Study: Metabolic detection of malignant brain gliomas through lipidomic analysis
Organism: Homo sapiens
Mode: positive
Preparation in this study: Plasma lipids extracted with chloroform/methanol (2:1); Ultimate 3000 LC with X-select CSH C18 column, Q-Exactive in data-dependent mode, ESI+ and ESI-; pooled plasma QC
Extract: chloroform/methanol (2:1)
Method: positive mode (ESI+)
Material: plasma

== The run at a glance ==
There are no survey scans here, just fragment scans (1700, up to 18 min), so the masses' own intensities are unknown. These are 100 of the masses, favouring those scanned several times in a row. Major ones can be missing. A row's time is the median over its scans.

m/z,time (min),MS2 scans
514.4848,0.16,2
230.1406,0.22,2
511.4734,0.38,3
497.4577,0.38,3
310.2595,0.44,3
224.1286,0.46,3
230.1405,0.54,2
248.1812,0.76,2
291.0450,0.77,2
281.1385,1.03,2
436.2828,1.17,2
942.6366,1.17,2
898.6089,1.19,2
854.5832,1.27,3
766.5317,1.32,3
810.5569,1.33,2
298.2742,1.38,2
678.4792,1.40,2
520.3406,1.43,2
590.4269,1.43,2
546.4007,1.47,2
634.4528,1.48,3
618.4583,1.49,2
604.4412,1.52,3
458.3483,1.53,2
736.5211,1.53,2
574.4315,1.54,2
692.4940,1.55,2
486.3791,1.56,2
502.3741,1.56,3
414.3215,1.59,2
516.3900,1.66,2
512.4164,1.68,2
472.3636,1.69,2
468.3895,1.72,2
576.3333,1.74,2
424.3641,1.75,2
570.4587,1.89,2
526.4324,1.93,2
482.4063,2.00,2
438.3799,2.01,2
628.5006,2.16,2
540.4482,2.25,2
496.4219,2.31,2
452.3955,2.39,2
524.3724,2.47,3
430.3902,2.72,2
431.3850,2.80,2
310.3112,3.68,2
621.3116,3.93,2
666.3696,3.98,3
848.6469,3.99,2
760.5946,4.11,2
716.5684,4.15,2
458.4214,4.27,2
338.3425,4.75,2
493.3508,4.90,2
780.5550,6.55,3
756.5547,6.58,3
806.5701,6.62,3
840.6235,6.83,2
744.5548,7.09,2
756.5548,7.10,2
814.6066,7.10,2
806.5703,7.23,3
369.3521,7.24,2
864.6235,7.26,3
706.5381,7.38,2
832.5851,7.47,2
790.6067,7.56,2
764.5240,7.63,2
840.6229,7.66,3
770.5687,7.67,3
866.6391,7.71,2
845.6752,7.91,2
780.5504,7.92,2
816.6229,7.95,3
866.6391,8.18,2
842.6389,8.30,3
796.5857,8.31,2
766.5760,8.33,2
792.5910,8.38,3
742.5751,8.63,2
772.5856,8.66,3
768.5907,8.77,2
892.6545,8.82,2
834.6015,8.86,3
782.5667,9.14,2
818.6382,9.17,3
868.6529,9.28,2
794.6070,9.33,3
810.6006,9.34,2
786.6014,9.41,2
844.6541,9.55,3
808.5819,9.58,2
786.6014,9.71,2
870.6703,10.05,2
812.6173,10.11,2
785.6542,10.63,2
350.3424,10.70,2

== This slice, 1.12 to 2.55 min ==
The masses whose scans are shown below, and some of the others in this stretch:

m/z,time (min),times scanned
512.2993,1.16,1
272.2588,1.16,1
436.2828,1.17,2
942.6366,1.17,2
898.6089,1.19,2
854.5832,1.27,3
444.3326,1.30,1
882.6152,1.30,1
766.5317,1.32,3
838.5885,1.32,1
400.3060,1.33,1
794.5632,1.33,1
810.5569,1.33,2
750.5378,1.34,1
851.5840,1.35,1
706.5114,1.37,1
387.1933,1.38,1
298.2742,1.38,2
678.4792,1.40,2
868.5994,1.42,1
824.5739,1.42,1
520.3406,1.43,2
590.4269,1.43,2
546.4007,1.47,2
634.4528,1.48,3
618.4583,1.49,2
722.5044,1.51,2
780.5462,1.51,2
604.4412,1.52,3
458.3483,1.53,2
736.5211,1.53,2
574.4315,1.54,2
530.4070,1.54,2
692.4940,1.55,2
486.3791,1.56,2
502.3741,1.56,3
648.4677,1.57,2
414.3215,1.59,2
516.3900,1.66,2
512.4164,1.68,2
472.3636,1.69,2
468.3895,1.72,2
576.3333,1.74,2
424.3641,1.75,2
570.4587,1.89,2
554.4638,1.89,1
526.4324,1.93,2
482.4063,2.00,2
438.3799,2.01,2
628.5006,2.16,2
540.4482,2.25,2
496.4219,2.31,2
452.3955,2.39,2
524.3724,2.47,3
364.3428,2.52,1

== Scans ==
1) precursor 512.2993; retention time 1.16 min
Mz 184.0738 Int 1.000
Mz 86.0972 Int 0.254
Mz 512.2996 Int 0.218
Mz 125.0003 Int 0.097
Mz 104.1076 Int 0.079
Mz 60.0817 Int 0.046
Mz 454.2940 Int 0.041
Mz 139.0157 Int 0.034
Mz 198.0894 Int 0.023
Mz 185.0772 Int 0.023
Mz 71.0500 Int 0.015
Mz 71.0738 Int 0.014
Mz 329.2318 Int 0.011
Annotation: Tentatively the lipid PC 15:0;O (C23H46NO9P, [M+H]+). Estimated probability 0.68.
Peaks: 60.0817: C3H10N+; 86.0972: C5H12N+; 104.1076: C5H14NO+; 125.0003: C2H6O4P+; 184.0738: C5H15NO4P+; 454.2940: C21H45NO7P+ (C2H2O2 lost); 512.2996: precursor

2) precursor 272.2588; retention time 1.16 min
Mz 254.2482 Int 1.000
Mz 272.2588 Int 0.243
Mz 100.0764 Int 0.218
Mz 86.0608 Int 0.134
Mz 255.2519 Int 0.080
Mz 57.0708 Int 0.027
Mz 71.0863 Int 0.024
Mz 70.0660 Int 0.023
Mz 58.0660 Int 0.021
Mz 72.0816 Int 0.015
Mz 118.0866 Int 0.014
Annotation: C16H34NO2+; most likely C16H33NO2 as [M+H]+. No structure assigned. Estimated probability 0.81.
Peaks: 86.0608: C4H8NO+ (C12H26O lost); 100.0764: C5H10NO+ (C11H24O lost); 254.2482: C16H32NO+ (H2O lost); 272.2588: precursor
Candidates for C16H33NO2 [M+H]+, with the chance of each: 0.11 CCCCCCCCCCCCN1CCOC(O)C1 (in silico); 0.89 other

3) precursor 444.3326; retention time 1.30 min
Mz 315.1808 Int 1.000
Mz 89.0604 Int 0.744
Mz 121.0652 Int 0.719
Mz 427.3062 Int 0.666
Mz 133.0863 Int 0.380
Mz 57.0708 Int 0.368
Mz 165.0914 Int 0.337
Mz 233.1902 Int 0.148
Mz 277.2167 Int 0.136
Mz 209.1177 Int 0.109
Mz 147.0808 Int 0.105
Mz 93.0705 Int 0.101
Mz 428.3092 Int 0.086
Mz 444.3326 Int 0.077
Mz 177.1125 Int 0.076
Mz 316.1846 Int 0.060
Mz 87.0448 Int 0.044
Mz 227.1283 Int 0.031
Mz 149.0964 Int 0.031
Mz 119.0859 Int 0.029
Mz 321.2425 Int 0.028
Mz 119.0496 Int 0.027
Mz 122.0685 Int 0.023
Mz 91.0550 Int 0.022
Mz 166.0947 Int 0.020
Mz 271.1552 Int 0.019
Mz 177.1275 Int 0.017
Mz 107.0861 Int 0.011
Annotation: Likely CC(C)(C)CC(C)(C)c1ccc(OCCOCCOCCOCCOCCO)cc1 (C24H42O6, [M+NH4]+). Estimated probability 0.77. Class: Benzene and substituted derivatives.
Peaks: 57.0708: C4H9+ from *C(C)(C)C; 87.0448: C4H7O2+; 93.0705: C7H9+; 121.0652: C8H9O+; 147.0808: C10H11O+; 165.0914: C10H13O2+; 209.1177: C12H17O3+; 233.1902: C16H25O+ from *CCOc1ccc(C(C)(C)CC(C)(C)C)cc1; 315.1808: C16H27O6+ from *c1ccc(OCCOCCOCCOCCOCCO)cc1; 427.3062: C24H43O6+ (NH3 lost); 444.3326: precursor
Candidates for C24H42O6 [M+NH4]+, with the chance of each: 0.77 CC(C)(C)CC(C)(C)c1ccc(OCCOCCOCCOCCOCCO)cc1; 0.23 other

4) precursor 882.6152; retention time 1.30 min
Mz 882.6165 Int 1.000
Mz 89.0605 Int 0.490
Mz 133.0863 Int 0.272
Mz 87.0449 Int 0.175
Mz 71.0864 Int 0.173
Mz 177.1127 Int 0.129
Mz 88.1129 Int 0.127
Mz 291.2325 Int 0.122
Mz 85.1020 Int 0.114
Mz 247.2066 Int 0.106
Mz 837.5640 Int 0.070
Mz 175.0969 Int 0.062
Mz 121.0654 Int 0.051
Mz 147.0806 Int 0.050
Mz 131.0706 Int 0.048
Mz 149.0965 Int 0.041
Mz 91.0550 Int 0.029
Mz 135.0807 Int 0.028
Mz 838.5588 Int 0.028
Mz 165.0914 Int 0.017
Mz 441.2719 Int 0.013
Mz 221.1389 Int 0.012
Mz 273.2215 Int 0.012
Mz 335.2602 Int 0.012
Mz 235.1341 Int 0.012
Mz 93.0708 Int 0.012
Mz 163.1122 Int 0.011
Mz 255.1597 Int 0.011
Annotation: Low-mass fragments fit 121.0654 C8H9O+, 91.0550 C7H7+, 89.0605 C4H9O2+, 88.1129 C5H14N+, 87.0449 C4H7O2+, 85.1020 C6H13+, 71.0864 C5H11+. Formula: undetermined. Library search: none.

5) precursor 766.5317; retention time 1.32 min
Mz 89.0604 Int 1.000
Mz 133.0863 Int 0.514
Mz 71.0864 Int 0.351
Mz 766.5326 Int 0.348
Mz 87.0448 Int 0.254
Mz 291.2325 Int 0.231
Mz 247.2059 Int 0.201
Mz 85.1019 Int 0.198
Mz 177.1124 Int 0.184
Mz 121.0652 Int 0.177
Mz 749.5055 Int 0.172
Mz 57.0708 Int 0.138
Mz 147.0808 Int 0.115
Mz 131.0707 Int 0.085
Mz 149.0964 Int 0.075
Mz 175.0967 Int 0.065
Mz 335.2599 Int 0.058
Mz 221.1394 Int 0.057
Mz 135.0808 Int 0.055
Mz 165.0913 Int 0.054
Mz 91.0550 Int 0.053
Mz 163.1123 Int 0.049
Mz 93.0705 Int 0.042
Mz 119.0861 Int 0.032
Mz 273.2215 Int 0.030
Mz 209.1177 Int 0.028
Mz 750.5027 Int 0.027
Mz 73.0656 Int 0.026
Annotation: Tentatively CCCCCCCCCc1ccc(OCCOCCOCCOCCOCCOCCOCCOCCOCCOCCOCCOCCO)cc1 or a related isomer (C39H72O13, [M+NH4]+). Estimated probability 0.52.
Peaks: 57.0708: C4H9+; 71.0864: C5H11+; 85.1019: C6H13+; 87.0448: C4H7O2+; 89.0604: C4H9O2+; 91.0550: C7H7+; 93.0705: C7H9+; 121.0652: C8H9O+; 131.0707: C6H11O3+; 133.0863: C6H13O3+; 135.0808: C9H11O+; 147.0808: C10H11O+; 149.0964: C10H13O+; 163.1123: C11H15O+; 165.0913: C10H13O2+; 175.0967: C8H15O4+; 177.1124: C8H17O4+; 221.1394: C10H21O5+; 247.2059: C17H27O+; 291.2325: C19H31O2+; 335.2599: C21H35O3+; 749.5055: C39H73O13+ (NH3 lost); 766.5326: precursor
Candidates for C39H72O13 [M+NH4]+, with the chance of each: 0.33 CCCCCCCCCc1ccc(OCCOCCOCCOCCOCCOCCOCCOCCOCCOCCOCCOCCO)cc1; 0.04 CCCCCCC(C)(C)c1ccc(OCCOCCOCCOCCOCCOCCOCCOCCOCCOCCOCCOCCO)cc1; 0.63 other

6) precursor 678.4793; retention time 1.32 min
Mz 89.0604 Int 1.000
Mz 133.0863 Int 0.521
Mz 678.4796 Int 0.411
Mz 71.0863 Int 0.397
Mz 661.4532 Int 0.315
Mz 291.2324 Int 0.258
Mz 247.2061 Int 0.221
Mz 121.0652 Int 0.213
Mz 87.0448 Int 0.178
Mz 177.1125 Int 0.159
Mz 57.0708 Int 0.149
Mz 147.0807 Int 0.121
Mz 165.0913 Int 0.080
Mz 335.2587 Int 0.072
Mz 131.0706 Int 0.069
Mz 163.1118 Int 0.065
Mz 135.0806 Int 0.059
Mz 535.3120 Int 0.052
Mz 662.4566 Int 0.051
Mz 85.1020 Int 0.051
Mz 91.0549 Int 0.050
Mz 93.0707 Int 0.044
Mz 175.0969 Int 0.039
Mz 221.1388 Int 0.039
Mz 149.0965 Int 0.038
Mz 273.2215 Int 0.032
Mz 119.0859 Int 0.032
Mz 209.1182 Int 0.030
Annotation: C35H68NO11+; most likely C35H64O11 as [M+NH4]+. No structure assigned. Estimated probability 0.96.
Peaks: 57.0708: C4H9+; 71.0863: C5H11+; 85.1020: C6H13+; 87.0448: C4H7O2+; 89.0604: C4H9O2+; 91.0549: C7H7+; 93.0707: C7H9+; 121.0652: C8H9O+; 131.0706: C6H11O3+; 133.0863: C6H13O3+; 135.0806: C9H11O+; 147.0807: C10H11O+; 163.1118: C11H15O+; 165.0913: C10H13O2+; 177.1125: C8H17O4+; 247.2061: C17H27O+; 291.2324: C19H31O2+; 335.2587: C21H35O3+; 535.3120: C26H47O11+ (C9H21N lost); 661.4532: C35H65O11+ (NH3 lost); 678.4796: precursor
Candidates for C35H64O11 [M+NH4]+, with the chance of each: 0.29 CCCCCCCCCc1ccc(OCCOCCOCCOCCOCCOCCOCCOCCOCCOCCO)cc1; 0.14 CCCCCCC(C)(C)c1ccc(OCCOCCOCCOCCOCCOCCOCCOCCOCCOCCO)cc1; 0.06 CC(C)C(C)CC(C)(C)c1ccc(OCCOCCOCCOCCOCCOCCOCCOCCOCCOCCO)cc1; 0.03 CC(C)CCCCCCc1ccc(OCCOCCOCCOCCOCCOCCOCCOCCOCCOCCO)cc1; 0.48 other

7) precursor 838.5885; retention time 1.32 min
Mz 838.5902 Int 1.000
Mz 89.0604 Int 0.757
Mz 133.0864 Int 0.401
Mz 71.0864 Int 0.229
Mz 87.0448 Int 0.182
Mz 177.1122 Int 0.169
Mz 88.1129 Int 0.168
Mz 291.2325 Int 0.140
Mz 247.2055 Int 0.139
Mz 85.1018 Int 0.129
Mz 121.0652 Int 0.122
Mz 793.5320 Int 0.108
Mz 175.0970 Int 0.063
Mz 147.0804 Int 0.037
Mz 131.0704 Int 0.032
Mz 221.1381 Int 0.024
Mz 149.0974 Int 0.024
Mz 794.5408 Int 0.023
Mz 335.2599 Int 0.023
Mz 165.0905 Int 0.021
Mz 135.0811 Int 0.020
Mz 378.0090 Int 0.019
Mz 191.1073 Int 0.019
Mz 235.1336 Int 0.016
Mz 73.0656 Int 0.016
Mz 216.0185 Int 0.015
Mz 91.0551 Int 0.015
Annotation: Precursor loses C2H7N to 793.5320. Low-mass fragments fit 89.0604 C4H9O2+, 88.1129 C5H14N+, 87.0448 C4H7O2+, 85.1018 C6H13+, 71.0864 C5H11+. Formula: undetermined. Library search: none.

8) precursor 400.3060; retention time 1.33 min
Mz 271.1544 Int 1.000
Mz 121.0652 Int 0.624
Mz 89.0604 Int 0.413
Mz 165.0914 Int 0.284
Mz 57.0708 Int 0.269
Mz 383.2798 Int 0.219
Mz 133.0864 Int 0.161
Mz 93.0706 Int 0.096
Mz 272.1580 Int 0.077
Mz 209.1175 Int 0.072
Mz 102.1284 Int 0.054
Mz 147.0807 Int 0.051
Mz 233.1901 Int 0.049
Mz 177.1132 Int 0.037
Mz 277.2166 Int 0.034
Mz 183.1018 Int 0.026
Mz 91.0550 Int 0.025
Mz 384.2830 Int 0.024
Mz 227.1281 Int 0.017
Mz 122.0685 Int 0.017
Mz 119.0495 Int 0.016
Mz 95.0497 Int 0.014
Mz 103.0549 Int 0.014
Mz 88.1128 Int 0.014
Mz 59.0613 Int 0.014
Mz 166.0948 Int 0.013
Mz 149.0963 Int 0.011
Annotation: Composition C22H42NO5+; not identified further. Estimated probability 1.00. Class: Benzene and substituted derivatives.
Peaks: 57.0708: C4H9+; 93.0706: C7H9+; 121.0652: C8H9O+; 147.0807: C10H11O+; 165.0914: C10H13O2+; 209.1175: C12H17O3+; 271.1544: C14H23O5+ (C8H19N lost); 383.2798: C22H39O5+ (NH3 lost)

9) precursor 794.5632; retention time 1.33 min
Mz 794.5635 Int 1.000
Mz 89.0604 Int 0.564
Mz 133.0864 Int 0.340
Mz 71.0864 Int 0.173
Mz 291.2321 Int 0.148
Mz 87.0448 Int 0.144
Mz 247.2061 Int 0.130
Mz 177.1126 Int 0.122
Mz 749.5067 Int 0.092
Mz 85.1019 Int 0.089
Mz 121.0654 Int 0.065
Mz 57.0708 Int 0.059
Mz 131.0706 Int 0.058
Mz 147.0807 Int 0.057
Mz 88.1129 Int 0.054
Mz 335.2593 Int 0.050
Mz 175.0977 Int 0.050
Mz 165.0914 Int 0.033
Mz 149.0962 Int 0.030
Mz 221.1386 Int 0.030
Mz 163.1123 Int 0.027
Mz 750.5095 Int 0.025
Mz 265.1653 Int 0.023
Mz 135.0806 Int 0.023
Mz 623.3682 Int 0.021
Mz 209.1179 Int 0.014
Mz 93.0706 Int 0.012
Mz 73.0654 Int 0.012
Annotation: Precursor loses C2H7N to 749.5067. Low-mass fragments fit 121.0654 C8H9O+, 89.0604 C4H9O2+, 88.1129 C5H14N+, 87.0448 C4H7O2+, 85.1019 C6H13+, 71.0864 C5H11+, 57.0708 C4H9+. Formula: undetermined. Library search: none.

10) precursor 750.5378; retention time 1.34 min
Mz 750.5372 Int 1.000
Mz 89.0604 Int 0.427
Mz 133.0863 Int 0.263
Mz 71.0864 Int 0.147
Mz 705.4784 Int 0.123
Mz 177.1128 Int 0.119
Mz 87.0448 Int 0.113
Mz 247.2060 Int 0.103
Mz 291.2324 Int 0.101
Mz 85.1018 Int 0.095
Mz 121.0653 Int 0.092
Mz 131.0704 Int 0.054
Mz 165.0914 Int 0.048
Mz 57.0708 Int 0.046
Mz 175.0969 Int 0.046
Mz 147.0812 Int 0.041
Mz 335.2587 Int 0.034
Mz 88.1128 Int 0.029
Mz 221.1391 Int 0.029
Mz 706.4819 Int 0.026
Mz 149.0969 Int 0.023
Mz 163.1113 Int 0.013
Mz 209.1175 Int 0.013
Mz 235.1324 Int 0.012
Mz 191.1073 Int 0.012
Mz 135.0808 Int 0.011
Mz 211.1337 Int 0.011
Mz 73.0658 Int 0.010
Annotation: Ion formula probably C39H76NO12+. Estimated probability 0.64.
Peaks: 57.0708: C4H9+; 71.0864: C5H11+; 85.1018: C6H13+; 87.0448: C4H7O2+; 89.0604: C4H9O2+; 121.0653: C8H9O+; 131.0704: C6H11O3+; 133.0863: C6H13O3+; 147.0812: C10H11O+; 149.0969: C10H13O+; 165.0914: C10H13O2+; 175.0969: C8H15O4+; 177.1128: C8H17O4+; 221.1391: C10H21O5+; 247.2060: C17H27O+; 291.2324: C19H31O2+; 335.2587: C21H35O3+; 750.5372: precursor
Candidates for C39H72O12 [M+NH4]+, with the chance of each: 0.13 CCCCCCCCCc1ccc(OCCOCCOCCOCCOCCOCCOCCOCCOCCOCCOCCOCC)cc1; 0.87 other

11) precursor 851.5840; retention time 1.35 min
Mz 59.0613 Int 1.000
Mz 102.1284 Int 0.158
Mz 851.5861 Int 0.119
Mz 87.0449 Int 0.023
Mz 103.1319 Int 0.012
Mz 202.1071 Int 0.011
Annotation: Ion formula probably C43H83N2O14+. This ion alone may not settle the call. Estimated probability 0.84.
Peaks: 59.0613: C2H7N2+; 102.1284: C6H16N+; 851.5861: precursor

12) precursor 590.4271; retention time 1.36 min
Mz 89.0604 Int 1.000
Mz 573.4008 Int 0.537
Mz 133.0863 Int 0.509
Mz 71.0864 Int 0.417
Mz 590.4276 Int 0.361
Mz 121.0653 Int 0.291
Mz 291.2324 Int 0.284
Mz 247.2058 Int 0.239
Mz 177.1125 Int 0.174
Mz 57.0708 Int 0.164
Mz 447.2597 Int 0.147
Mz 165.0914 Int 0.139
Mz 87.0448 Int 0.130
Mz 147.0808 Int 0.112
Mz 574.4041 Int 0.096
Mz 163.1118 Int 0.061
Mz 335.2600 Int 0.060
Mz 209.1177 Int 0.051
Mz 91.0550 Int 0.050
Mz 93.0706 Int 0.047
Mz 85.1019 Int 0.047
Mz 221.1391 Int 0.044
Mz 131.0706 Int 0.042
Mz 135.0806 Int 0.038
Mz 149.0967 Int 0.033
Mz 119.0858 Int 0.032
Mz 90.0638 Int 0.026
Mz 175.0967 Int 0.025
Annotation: Tentatively CCCCCCCCCc1ccc(OCCOCCOCCOCCOCCOCCOCCOCCO)cc1 or a related isomer (C31H56O9, [M+NH4]+). Estimated probability 0.52. Class: Phenol ethers.
Peaks: 57.0708: C4H9+; 71.0864: C5H11+; 85.1019: C6H13+; 87.0448: C4H7O2+; 91.0550: C7H7+; 93.0706: C7H9+; 121.0653: C8H9O+; 131.0706: C6H11O3+; 147.0808: C10H11O+; 163.1118: C11H15O+; 165.0914: C10H13O2+; 209.1177: C12H17O3+; 291.2324: C19H31O2+; 447.2597: C22H39O9+ (C9H21N lost); 573.4008: C31H57O9+ (NH3 lost); 590.4276: precursor
Candidates for C31H56O9 [M+NH4]+, with the chance of each: 0.42 CCCCCCCCCc1ccc(OCCOCCOCCOCCOCCOCCOCCOCCO)cc1; 0.07 CCCCCCC(C)(C)c1ccc(OCCOCCOCCOCCOCCOCCOCCOCCO)cc1; 0.03 CCC(C)CCC(CC)c1ccc(OCCOCCOCCOCCOCCOCCOCCOCCO)cc1; 0.48 other

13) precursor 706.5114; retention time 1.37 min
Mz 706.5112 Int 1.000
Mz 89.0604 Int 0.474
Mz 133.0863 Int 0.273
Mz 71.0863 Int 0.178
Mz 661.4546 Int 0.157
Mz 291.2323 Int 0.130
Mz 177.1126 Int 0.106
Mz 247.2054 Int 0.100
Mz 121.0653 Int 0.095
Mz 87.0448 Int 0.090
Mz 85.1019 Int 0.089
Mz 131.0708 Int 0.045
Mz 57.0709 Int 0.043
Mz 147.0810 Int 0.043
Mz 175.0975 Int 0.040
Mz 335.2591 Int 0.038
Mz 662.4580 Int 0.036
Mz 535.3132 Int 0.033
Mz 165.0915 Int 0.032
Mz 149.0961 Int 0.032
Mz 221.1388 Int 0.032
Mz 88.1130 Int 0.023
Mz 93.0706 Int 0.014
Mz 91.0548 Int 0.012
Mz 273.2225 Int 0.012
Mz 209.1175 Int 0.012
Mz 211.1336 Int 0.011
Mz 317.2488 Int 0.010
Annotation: Tentatively CCCCCCCCCc1ccc(OCCOCCOCCOCCOCCOCCOCCOCCOCCOCCOCC)cc1 or a related isomer (C37H68O11, [M+NH4]+). Estimated probability 0.52.
Peaks: 57.0709: C4H9+; 71.0863: C5H11+; 85.1019: C6H13+; 87.0448: C4H7O2+; 121.0653: C8H9O+; 131.0708: C6H11O3+; 147.0810: C10H11O+; 149.0961: C10H13O+; 165.0915: C10H13O2+; 175.0975: C8H15O4+; 291.2323: C19H31O2+; 335.2591: C21H35O3+; 535.3132: C26H47O11+ (C11H25N lost); 661.4546: C35H65O11+ (C2H7N lost); 706.5112: precursor
Candidates for C37H68O11 [M+NH4]+, with the chance of each: 0.23 CCCCCCCCCc1ccc(OCCOCCOCCOCCOCCOCCOCCOCCOCCOCCOCC)cc1; 0.04 CCCCCCCCCCCc1ccc(OCCOCCOCCOCCOCCOCCOCCOCCOCCOCCO)cc1 (in silico); 0.73 other

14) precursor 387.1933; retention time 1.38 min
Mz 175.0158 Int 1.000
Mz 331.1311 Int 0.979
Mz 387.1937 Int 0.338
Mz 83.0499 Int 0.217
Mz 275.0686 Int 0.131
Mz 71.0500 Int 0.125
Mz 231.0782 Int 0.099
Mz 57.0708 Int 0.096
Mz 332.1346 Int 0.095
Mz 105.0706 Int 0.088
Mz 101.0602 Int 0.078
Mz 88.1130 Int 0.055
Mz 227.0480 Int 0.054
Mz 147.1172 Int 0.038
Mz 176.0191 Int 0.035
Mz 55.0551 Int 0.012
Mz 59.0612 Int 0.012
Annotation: Ion formula probably C21H27N2O5+. Estimated probability 0.75.
Peaks: 57.0708: C4H9+; 71.0500: C4H7O+; 83.0499: C5H7O+; 88.1130: C5H14N+; 101.0602: C5H9O2+; 105.0706: C8H9+; 231.0782: C12H11N2O3+ (C9H16O2 lost); 275.0686: C13H11N2O5+ (C8H16 lost); 331.1311: C17H19N2O5+ (C4H8 lost); 387.1937: precursor

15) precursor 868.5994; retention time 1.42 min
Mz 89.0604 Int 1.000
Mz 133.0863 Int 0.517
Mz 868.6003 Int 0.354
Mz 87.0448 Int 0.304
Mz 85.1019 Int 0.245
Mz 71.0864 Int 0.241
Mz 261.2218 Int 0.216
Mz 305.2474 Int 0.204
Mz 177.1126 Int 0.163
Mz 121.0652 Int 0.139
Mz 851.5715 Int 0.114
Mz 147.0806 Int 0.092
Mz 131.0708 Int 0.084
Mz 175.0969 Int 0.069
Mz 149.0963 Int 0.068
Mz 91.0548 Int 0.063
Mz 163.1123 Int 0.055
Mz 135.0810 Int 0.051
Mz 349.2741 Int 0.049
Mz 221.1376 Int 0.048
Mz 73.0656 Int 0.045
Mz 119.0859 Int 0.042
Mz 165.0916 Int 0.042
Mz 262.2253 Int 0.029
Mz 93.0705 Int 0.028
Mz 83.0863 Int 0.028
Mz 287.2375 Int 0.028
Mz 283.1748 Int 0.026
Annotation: Ion formula probably C44H86NO15+. Estimated probability 0.59.
Peaks: 71.0864: C5H11+; 73.0656: C4H9O+; 85.1019: C6H13+; 87.0448: C4H7O2+; 89.0604: C4H9O2+; 91.0548: C7H7+; 119.0859: C9H11+; 121.0652: C8H9O+; 131.0708: C6H11O3+; 133.0863: C6H13O3+; 135.0810: C9H11O+; 147.0806: C10H11O+; 149.0963: C10H13O+; 163.1123: C11H15O+; 165.0916: C10H13O2+; 175.0969: C8H15O4+; 177.1126: C8H17O4+; 261.2218: C18H29O+; 349.2741: C22H37O3+; 868.6003: precursor
Candidates for C44H82O15 [M+NH4]+, with the chance of each: 0.22 CCCCCCCCCCc1ccc(OCCOCCOCCOCCOCCOCCOCCOCCOCCOCCOCCOCCOCCOCCO)cc1 (in silico); 0.78 other

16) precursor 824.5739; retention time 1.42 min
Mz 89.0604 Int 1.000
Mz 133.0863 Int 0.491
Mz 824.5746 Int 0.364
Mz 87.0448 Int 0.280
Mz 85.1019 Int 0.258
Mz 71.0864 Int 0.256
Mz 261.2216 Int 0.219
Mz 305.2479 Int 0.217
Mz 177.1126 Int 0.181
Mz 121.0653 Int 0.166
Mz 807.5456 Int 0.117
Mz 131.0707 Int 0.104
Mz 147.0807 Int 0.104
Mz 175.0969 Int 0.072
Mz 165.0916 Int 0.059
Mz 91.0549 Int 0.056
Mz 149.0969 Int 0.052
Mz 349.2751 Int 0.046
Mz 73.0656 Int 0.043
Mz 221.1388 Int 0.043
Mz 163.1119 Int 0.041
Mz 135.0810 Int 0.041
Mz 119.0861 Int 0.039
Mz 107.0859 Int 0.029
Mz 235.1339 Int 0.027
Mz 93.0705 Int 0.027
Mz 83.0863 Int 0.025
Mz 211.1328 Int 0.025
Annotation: C42H82NO14+; most likely C42H78O14 as [M+NH4]+. No structure assigned. Estimated probability 0.90.
Peaks: 71.0864: C5H11+; 73.0656: C4H9O+; 85.1019: C6H13+; 87.0448: C4H7O2+; 89.0604: C4H9O2+; 91.0549: C7H7+; 121.0653: C8H9O+; 131.0707: C6H11O3+; 133.0863: C6H13O3+; 135.0810: C9H11O+; 147.0807: C10H11O+; 149.0969: C10H13O+; 163.1119: C11H15O+; 165.0916: C10H13O2+; 175.0969: C8H15O4+; 177.1126: C8H17O4+; 221.1388: C10H21O5+; 261.2216: C18H29O+; 305.2479: C20H33O2+; 349.2751: C22H37O3+; 824.5746: precursor
Candidates for C42H78O14 [M+NH4]+, with the chance of each: 0.13 CCCCCCCCCCc1ccc(OCCOCCOCCOCCOCCOCCOCCOCCOCCOCCOCCOCCOCCO)cc1 (in silico); 0.87 other

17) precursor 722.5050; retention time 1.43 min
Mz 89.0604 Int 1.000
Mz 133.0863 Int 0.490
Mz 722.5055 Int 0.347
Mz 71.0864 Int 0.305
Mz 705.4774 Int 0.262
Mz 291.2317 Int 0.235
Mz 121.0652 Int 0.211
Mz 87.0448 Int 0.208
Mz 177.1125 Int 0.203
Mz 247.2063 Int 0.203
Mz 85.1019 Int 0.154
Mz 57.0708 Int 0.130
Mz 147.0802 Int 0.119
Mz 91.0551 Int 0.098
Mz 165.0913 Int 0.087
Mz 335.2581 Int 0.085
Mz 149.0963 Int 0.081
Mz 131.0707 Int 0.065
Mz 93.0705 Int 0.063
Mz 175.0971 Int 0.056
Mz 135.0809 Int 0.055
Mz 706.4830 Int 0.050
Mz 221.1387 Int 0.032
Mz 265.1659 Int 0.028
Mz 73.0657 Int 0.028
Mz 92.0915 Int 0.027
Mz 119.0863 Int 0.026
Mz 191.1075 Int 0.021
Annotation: Tentatively CCCCCCCCCc1ccc(OCCOCCOCCOCCOCCOCCOCCOCCOCCOCCOCCO)cc1 or a related isomer (C37H68O12, [M+NH4]+). Estimated probability 0.52. Class: Phenol ethers.
Peaks: 57.0708: C4H9+; 71.0864: C5H11+; 85.1019: C6H13+; 87.0448: C4H7O2+; 89.0604: C4H9O2+; 91.0551: C7H7+; 93.0705: C7H9+; 121.0652: C8H9O+; 131.0707: C6H11O3+; 133.0863: C6H13O3+; 135.0809: C9H11O+; 149.0963: C10H13O+; 165.0913: C10H13O2+; 175.0971: C8H15O4+; 177.1125: C8H17O4+; 247.2063: C17H27O+; 722.5055: precursor
Candidates for C37H68O12 [M+NH4]+, with the chance of each: 0.37 CCCCCCCCCc1ccc(OCCOCCOCCOCCOCCOCCOCCOCCOCCOCCOCCO)cc1; 0.11 CCCCCCC(C)(C)c1ccc(OCCOCCOCCOCCOCCOCCOCCOCCOCCOCCOCCO)cc1; 0.06 CCC(C)CCC(CC)c1ccc(OCCOCCOCCOCCOCCOCCOCCOCCOCCOCCOCCO)cc1; 0.46 other

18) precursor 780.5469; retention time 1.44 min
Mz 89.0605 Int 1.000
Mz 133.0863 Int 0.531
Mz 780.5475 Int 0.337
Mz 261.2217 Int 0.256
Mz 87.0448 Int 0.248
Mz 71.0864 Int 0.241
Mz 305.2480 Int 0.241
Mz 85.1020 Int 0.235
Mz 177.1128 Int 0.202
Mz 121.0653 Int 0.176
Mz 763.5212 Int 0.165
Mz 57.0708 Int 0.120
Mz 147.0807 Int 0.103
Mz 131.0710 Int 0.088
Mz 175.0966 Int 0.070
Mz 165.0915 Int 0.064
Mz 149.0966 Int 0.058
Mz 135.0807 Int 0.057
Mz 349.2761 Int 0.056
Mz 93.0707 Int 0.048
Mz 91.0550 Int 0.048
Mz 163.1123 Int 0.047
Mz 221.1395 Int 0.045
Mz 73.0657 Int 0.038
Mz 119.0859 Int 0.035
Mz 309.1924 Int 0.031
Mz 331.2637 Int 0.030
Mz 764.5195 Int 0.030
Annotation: C40H78NO13+; most likely C40H74O13 as [M+NH4]+. No structure assigned. Estimated probability 0.90.
Peaks: 57.0708: C4H9+; 71.0864: C5H11+; 85.1020: C6H13+; 87.0448: C4H7O2+; 89.0605: C4H9O2+; 91.0550: C7H7+; 93.0707: C7H9+; 121.0653: C8H9O+; 131.0710: C6H11O3+; 133.0863: C6H13O3+; 135.0807: C9H11O+; 147.0807: C10H11O+; 149.0966: C10H13O+; 163.1123: C11H15O+; 165.0915: C10H13O2+; 175.0966: C8H15O4+; 177.1128: C8H17O4+; 221.1395: C10H21O5+; 261.2217: C18H29O+; 305.2480: C20H33O2+; 349.2761: C22H37O3+; 763.5212: C40H75O13+ (NH3 lost); 780.5475: precursor
Candidates for C40H74O13 [M+NH4]+, with the chance of each: 0.13 CCCCCCCCCCc1ccc(OCCOCCOCCOCCOCCOCCOCCOCCOCCOCCOCCOCCO)cc1 (in silico); 0.87 other

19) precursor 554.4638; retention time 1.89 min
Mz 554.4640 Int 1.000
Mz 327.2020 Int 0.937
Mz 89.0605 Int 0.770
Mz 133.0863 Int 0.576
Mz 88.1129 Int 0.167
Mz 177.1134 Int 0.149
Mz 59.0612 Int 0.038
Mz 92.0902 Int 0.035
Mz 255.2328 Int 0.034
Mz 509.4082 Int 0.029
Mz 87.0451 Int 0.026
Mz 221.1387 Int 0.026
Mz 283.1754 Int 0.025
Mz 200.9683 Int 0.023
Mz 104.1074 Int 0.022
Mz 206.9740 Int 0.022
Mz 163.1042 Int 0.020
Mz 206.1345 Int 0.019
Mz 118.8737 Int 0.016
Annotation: C29H64NO8+; most likely C29H60O8 as [M+NH4]+. No structure assigned. Estimated probability 0.98.
Peaks: 327.2020: C14H31O8+; 554.4640: precursor
Candidates for C29H60O8 [M+NH4]+, with the chance of each: 0.24 CCCCCCCCCCCCCCCOCCOCCOCCOCCOCCOCCOCCO; 0.06 CCCCCCCCCCCCCC(C)OCCOCCOCCOCCOCCOCCOCCO (in silico); 0.70 other

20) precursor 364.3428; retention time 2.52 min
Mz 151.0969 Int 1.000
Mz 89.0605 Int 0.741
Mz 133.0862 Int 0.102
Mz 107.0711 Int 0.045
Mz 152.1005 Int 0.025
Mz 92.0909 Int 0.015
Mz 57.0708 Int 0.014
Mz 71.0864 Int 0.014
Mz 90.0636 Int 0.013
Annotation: C20H46NO4+; most likely C20H42O4 as [M+NH4]+. No structure assigned. Estimated probability 0.95.
Peaks: 107.0711: C4H11O3+; 151.0969: C6H15O4+
Candidates for C20H42O4 [M+NH4]+, with the chance of each: 0.59 2-[2-(2-tetradecoxyethoxy)ethoxy]ethanol, CCCCCCCCCCCCCCOCCOCCOCCO; 0.41 other

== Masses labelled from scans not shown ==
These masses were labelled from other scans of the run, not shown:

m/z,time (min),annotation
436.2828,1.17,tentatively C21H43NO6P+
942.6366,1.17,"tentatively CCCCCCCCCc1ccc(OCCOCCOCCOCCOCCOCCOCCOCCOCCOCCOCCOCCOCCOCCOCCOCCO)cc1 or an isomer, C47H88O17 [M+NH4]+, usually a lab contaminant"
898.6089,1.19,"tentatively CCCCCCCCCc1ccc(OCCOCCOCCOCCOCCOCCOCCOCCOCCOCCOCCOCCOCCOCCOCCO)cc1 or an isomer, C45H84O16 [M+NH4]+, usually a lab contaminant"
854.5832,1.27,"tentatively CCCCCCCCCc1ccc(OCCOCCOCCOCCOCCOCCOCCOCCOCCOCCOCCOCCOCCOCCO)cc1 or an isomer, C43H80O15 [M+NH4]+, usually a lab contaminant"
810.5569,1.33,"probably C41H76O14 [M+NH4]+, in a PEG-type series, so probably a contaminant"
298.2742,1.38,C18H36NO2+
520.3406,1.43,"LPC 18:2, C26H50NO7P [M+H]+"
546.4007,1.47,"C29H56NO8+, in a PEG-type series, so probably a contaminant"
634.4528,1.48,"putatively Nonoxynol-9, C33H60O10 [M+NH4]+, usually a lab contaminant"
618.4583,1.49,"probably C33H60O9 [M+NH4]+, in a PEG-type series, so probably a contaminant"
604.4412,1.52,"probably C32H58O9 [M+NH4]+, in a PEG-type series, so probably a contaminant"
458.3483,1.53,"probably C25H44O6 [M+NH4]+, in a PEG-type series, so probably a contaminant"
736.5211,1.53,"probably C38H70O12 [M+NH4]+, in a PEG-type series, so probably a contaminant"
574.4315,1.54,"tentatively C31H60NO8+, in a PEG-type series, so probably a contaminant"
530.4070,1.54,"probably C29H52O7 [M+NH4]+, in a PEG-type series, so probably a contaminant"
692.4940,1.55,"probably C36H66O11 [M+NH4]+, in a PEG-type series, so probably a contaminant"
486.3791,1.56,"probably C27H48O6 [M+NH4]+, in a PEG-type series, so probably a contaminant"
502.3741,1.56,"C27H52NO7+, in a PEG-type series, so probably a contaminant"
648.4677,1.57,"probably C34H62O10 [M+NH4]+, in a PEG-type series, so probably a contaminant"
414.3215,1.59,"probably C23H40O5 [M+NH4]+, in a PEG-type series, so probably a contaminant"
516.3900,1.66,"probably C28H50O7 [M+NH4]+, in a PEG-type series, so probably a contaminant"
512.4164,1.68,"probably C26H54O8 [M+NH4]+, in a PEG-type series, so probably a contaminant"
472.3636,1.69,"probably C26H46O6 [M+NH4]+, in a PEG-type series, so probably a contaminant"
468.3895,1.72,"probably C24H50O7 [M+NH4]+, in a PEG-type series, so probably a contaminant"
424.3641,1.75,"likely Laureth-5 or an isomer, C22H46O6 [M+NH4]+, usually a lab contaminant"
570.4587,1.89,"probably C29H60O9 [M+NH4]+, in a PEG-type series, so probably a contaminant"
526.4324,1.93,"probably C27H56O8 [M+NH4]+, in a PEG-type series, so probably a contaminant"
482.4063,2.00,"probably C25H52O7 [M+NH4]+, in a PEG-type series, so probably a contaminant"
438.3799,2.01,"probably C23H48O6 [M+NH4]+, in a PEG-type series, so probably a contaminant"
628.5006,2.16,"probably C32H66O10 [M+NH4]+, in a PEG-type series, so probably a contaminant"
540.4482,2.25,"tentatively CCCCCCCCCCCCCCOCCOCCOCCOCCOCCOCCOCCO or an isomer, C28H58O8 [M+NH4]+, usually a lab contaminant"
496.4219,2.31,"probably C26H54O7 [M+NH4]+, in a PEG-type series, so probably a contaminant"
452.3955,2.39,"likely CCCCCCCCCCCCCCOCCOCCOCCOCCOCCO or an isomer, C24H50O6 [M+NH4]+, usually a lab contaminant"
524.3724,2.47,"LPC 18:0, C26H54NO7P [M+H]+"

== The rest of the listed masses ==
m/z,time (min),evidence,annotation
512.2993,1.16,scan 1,"tentatively PC 15:0;O, C23H46NO9P [M+H]+"
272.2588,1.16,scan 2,probably C16H33NO2 [M+H]+
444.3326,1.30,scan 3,"likely CC(C)(C)CC(C)(C)c1ccc(OCCOCCOCCOCCOCCO)cc1, C24H42O6 [M+NH4]+, usually a lab contaminant"
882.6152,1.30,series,"likely a PEG-type polymer or detergent, in a series 44.026 Da apart in neutral mass"
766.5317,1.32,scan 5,"tentatively CCCCCCCCCc1ccc(OCCOCCOCCOCCOCCOCCOCCOCCOCCOCCOCCOCCO)cc1 or an isomer, C39H72O13 [M+NH4]+, usually a lab contaminant"
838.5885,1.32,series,"likely a PEG-type polymer or detergent, in a series 44.026 Da apart in neutral mass"
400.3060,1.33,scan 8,C22H42NO5+
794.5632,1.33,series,"likely a PEG-type polymer or detergent, in a series 44.026 Da apart in neutral mass"
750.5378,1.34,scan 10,"tentatively C39H76NO12+, in a PEG-type series, so probably a contaminant"
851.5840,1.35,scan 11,tentatively C43H83N2O14+
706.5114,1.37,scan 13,"tentatively CCCCCCCCCc1ccc(OCCOCCOCCOCCOCCOCCOCCOCCOCCOCCOCC)cc1 or an isomer, C37H68O11 [M+NH4]+, usually a lab contaminant"
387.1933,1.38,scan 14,tentatively C21H27N2O5+
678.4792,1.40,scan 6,"probably C35H64O11 [M+NH4]+, in a PEG-type series, so probably a contaminant"
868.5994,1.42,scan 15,"tentatively C44H86NO15+, in a PEG-type series, so probably a contaminant"
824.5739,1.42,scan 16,"probably C42H78O14 [M+NH4]+, in a PEG-type series, so probably a contaminant"
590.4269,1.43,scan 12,"tentatively CCCCCCCCCc1ccc(OCCOCCOCCOCCOCCOCCOCCOCCO)cc1 or an isomer, C31H56O9 [M+NH4]+, usually a lab contaminant"
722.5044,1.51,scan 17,"tentatively CCCCCCCCCc1ccc(OCCOCCOCCOCCOCCOCCOCCOCCOCCOCCOCCO)cc1 or an isomer, C37H68O12 [M+NH4]+, usually a lab contaminant"
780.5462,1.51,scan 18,"probably C40H74O13 [M+NH4]+, in a PEG-type series, so probably a contaminant"
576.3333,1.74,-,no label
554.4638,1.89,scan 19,"probably C29H60O8 [M+NH4]+, in a PEG-type series, so probably a contaminant"
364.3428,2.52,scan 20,"probably C20H42O4 [M+NH4]+, in a PEG-type series, so probably a contaminant"